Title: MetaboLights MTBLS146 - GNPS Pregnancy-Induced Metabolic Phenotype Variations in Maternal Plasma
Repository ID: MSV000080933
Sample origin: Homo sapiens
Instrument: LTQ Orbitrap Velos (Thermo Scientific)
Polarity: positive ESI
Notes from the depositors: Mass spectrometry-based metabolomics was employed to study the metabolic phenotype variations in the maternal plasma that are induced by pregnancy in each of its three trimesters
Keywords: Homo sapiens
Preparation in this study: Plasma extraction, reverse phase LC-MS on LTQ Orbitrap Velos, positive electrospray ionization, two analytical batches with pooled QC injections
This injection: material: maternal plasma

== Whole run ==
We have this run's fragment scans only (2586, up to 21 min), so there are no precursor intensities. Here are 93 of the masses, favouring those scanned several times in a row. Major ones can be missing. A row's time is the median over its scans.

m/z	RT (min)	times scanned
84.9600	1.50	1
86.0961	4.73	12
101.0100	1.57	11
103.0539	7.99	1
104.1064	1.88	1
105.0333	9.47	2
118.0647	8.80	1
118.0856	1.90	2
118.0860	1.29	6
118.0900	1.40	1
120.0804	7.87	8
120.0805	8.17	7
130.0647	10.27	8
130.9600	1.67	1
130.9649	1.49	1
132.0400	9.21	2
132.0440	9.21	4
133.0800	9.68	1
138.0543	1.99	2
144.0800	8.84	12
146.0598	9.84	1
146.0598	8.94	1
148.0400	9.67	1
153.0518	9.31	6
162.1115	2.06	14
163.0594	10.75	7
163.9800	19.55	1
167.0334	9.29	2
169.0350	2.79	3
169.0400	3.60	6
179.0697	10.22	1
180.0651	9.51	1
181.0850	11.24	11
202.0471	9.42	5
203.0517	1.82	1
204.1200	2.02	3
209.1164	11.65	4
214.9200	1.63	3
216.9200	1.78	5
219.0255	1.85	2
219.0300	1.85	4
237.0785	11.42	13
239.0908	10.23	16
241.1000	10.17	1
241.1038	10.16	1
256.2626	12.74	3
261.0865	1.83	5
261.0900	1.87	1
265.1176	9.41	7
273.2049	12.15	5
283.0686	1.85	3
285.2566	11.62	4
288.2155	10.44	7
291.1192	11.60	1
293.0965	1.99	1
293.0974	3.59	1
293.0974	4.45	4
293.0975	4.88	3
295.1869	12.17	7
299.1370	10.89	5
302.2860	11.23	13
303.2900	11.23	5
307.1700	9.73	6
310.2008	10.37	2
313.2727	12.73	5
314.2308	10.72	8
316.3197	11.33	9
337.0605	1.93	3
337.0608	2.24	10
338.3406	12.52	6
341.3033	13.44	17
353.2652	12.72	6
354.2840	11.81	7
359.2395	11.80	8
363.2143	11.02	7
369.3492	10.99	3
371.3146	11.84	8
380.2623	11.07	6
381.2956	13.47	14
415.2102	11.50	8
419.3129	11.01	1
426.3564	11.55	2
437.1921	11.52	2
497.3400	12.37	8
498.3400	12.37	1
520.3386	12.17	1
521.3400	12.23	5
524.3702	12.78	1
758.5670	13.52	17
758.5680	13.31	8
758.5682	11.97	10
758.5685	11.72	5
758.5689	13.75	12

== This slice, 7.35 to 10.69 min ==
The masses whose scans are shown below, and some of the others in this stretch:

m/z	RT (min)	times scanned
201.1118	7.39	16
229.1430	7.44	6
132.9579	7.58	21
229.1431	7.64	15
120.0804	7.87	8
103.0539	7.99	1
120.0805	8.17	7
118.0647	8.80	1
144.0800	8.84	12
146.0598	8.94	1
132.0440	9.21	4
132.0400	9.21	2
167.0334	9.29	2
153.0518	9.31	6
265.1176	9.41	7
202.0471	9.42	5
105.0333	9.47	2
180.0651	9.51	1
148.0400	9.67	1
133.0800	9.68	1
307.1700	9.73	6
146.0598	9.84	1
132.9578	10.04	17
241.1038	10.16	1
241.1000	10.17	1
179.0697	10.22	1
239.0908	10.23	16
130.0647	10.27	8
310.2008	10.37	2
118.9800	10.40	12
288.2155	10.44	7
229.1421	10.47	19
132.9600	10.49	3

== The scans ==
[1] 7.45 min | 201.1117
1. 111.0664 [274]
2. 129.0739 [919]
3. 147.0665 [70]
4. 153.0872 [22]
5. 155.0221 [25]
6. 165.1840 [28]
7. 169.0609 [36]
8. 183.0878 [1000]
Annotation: Tentative composition C10H17O4+. A better scan would help confirm this. Much of the strong signal is not assigned to this ion.

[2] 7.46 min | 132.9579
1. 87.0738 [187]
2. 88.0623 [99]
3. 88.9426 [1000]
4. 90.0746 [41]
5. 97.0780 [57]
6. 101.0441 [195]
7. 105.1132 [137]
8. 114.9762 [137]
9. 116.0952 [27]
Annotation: Reads as inorganic or metal-containing ion. A better scan would help confirm this. Estimated probability 0.73.

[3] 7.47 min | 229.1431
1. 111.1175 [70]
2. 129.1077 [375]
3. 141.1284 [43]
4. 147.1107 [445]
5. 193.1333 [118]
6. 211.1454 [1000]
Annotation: Tentative composition C12H21O4+. A better scan would help confirm this. Much of the strong signal is not assigned to this ion.

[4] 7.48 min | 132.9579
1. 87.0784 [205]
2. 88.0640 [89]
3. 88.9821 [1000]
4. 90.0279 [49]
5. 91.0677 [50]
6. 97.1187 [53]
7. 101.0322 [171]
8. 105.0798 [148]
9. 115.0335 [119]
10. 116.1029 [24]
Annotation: Reads as inorganic or metal-containing ion. A better scan would help confirm this. Estimated probability 0.76.

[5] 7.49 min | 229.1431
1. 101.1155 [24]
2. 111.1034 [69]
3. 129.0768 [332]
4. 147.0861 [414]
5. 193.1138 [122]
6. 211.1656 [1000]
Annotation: Tentative composition C12H21O4+. A better scan would help confirm this. Much of the strong signal is not assigned to this ion.

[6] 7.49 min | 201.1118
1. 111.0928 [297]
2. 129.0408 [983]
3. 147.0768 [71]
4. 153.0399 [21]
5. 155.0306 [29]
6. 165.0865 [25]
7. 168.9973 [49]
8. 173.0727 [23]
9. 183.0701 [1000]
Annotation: Tentative composition C10H17O4+. A better scan would help confirm this. Much of the strong signal is not assigned to this ion.

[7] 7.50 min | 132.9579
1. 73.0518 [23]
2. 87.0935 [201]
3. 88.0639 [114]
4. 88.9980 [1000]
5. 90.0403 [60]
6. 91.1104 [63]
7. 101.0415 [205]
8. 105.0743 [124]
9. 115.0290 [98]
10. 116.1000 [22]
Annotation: Reads as inorganic or metal-containing ion. A better scan would help confirm this. Estimated probability 0.77.

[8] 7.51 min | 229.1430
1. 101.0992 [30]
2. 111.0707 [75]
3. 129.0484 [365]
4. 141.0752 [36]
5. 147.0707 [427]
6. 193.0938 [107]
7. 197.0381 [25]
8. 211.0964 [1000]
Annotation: The ion is C12H21O4+. A better scan would help confirm this. Much of the strong signal is not assigned to this ion.

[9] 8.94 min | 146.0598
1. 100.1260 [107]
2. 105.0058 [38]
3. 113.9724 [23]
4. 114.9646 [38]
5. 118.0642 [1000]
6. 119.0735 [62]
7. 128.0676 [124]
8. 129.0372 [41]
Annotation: The ion is C9H8NO+. Estimated probability 0.96.
Fragment ions:
118.0642 = C8H8N+ loss of CO

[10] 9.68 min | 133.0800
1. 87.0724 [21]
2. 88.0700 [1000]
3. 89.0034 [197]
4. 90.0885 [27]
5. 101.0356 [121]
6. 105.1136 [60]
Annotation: Tentative composition C5H13N2S+. A better scan would help confirm this. Much of the strong signal is not assigned to this ion.

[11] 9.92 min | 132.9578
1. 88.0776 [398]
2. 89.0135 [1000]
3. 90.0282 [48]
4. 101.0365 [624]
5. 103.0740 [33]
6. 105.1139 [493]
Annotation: Reads as inorganic or metal-containing ion. A better scan would help confirm this. Estimated probability 0.68.

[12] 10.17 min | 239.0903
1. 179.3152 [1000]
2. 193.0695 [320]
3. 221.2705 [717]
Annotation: Tentative composition C12H15O5+. A better scan would help confirm this. Much of the strong signal is not assigned to this ion.

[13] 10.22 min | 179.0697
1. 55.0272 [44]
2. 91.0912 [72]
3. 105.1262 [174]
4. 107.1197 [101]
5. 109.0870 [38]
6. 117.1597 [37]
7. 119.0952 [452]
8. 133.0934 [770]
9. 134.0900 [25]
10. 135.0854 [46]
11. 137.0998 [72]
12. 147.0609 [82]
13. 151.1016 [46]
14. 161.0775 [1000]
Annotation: Tentative composition C10H11O3+. A better scan would help confirm this. Much of the strong signal is not assigned to this ion.

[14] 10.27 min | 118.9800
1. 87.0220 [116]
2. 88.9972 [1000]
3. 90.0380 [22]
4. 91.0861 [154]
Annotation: Reads as inorganic or metal-containing ion. A better scan would help confirm this. Estimated probability 0.78.

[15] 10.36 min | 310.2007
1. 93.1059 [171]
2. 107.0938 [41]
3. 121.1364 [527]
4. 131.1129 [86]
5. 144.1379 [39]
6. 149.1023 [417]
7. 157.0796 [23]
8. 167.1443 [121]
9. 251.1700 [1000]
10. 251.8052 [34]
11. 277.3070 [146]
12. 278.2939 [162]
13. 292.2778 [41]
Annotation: The ion is C15H29NNaO4+. Another ion of the same compound would help confirm this. Much of the strong signal is not assigned to this ion.

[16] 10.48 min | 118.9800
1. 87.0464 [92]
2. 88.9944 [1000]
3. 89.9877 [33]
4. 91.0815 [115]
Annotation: Reads as inorganic or metal-containing ion. A better scan would help confirm this. Estimated probability 0.78.

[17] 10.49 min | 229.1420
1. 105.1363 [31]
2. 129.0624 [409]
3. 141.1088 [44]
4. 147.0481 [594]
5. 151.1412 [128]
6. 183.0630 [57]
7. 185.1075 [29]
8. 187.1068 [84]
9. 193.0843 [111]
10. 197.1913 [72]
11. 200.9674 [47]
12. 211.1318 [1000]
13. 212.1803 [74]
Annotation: Tentative composition C12H21O4+. A better scan would help confirm this. Much of the strong signal is not assigned to this ion.

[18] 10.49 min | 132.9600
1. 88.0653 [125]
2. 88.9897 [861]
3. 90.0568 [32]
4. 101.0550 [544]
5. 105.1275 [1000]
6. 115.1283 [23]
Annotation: Reads as inorganic or metal-containing ion. A better scan would help confirm this. Estimated probability 0.78.

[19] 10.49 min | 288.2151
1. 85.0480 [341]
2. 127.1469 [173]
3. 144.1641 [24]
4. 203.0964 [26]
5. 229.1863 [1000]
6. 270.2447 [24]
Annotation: Tentative composition C15H30NO4+. A better scan would help confirm this. Much of the strong signal is not assigned to this ion.

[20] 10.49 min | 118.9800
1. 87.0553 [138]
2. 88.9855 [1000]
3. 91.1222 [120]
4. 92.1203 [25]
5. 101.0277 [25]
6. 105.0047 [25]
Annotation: Reads as inorganic or metal-containing ion. A better scan would help confirm this. Estimated probability 0.78.

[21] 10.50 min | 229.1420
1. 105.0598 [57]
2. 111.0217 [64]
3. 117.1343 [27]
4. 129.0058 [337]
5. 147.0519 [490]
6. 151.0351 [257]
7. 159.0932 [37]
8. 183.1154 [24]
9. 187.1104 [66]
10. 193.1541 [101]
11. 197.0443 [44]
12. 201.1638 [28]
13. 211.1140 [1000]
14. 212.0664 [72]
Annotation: Tentative composition C12H21O4+. A better scan would help confirm this. Much of the strong signal is not assigned to this ion.

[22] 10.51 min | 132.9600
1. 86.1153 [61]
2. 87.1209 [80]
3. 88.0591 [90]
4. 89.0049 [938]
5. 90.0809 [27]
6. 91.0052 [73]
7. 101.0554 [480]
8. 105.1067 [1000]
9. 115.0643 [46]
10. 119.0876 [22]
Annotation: Reads as inorganic or metal-containing ion. A better scan would help confirm this. Estimated probability 0.78.

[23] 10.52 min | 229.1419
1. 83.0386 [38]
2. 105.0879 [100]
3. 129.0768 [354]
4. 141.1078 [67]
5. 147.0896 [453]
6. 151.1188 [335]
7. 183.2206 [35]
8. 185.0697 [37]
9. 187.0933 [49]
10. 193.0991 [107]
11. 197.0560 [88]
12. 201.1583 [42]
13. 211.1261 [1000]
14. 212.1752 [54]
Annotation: Tentative composition C12H21O4+. A better scan would help confirm this. Much of the strong signal is not assigned to this ion.

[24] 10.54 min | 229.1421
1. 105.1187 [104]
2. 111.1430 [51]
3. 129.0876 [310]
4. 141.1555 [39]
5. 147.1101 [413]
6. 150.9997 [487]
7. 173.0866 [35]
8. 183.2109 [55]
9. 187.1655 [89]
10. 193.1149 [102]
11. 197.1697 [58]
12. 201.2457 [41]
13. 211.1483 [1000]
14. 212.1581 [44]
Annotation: Tentative composition C12H21O4+. A better scan would help confirm this. Much of the strong signal is not assigned to this ion.

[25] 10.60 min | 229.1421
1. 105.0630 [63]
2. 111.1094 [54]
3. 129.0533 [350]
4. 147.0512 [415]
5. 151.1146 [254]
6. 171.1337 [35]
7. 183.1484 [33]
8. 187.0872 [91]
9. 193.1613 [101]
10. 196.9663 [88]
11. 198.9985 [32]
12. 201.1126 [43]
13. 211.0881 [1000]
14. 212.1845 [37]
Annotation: Tentative composition C12H21O4+. A better scan would help confirm this. Much of the strong signal is not assigned to this ion.

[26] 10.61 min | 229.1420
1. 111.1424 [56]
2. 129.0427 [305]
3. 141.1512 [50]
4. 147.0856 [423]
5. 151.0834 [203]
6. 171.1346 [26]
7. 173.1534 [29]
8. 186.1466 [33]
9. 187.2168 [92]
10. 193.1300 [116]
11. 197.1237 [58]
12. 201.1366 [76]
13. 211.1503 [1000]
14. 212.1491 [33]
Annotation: Tentative composition C12H21O4+. A better scan would help confirm this. Much of the strong signal is not assigned to this ion.

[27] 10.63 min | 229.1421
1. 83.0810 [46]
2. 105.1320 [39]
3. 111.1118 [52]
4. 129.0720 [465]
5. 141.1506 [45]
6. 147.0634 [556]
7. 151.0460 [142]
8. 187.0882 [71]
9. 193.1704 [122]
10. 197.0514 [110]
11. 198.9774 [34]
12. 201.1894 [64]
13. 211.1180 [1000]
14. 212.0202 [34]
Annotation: Tentative composition C12H21O4+. A better scan would help confirm this. Much of the strong signal is not assigned to this ion.

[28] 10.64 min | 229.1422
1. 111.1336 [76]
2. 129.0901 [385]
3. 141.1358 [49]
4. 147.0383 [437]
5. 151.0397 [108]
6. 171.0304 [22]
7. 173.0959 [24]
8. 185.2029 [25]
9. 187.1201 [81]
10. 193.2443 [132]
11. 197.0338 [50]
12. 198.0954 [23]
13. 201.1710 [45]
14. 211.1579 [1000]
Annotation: Tentative composition C12H21O4+. A better scan would help confirm this. Much of the strong signal is not assigned to this ion.

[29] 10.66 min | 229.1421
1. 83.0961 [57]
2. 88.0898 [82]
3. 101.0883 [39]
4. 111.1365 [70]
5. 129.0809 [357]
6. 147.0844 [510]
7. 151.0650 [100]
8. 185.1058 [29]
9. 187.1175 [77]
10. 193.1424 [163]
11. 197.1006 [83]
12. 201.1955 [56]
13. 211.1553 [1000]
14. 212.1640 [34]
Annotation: Tentative composition C12H21O4+. A better scan would help confirm this. Much of the strong signal is not assigned to this ion.

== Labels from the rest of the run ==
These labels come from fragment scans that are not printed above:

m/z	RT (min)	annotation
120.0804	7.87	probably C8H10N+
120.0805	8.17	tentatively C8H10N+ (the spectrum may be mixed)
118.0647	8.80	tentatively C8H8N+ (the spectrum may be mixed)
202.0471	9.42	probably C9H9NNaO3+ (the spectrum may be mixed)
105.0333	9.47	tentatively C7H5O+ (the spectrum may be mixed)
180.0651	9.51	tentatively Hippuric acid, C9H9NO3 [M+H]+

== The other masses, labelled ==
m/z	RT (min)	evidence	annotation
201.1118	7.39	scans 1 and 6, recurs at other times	tentatively C10H17O4+ (the spectrum may be mixed) (perhaps background, or a peak's tail)
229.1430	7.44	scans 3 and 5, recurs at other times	tentatively C12H21O4+ (the spectrum may be mixed) (perhaps background, or a peak's tail)
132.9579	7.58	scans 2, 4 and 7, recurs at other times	probably an inorganic or metal-containing ion (perhaps background, or a peak's tail)
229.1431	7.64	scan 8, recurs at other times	probably C12H21O4+ (the spectrum may be mixed) (perhaps background, or a peak's tail)
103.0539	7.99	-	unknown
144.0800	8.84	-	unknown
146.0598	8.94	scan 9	C9H8NO+
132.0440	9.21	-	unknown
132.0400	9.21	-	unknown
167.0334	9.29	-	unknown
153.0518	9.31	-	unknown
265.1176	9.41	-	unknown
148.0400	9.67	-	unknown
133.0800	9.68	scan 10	tentatively C5H13N2S+ (the spectrum may be mixed)
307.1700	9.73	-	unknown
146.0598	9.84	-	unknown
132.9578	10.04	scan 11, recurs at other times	probably an inorganic or metal-containing ion (perhaps background, or a peak's tail)
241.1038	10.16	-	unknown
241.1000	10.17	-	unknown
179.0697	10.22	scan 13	tentatively C10H11O3+ (the spectrum may be mixed)
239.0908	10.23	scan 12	tentatively C12H15O5+ (the spectrum may be mixed)
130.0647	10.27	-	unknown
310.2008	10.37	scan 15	probably C15H29NNaO4+ (the spectrum may be mixed)
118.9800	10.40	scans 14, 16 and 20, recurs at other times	probably an inorganic or metal-containing ion (perhaps background, or a peak's tail)
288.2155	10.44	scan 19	tentatively C15H30NO4+ (the spectrum may be mixed)
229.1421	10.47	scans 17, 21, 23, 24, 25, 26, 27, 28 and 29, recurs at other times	tentatively C12H21O4+ (the spectrum may be mixed) (perhaps background, or a peak's tail)
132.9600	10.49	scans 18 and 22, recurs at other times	probably an inorganic or metal-containing ion (perhaps background, or a peak's tail)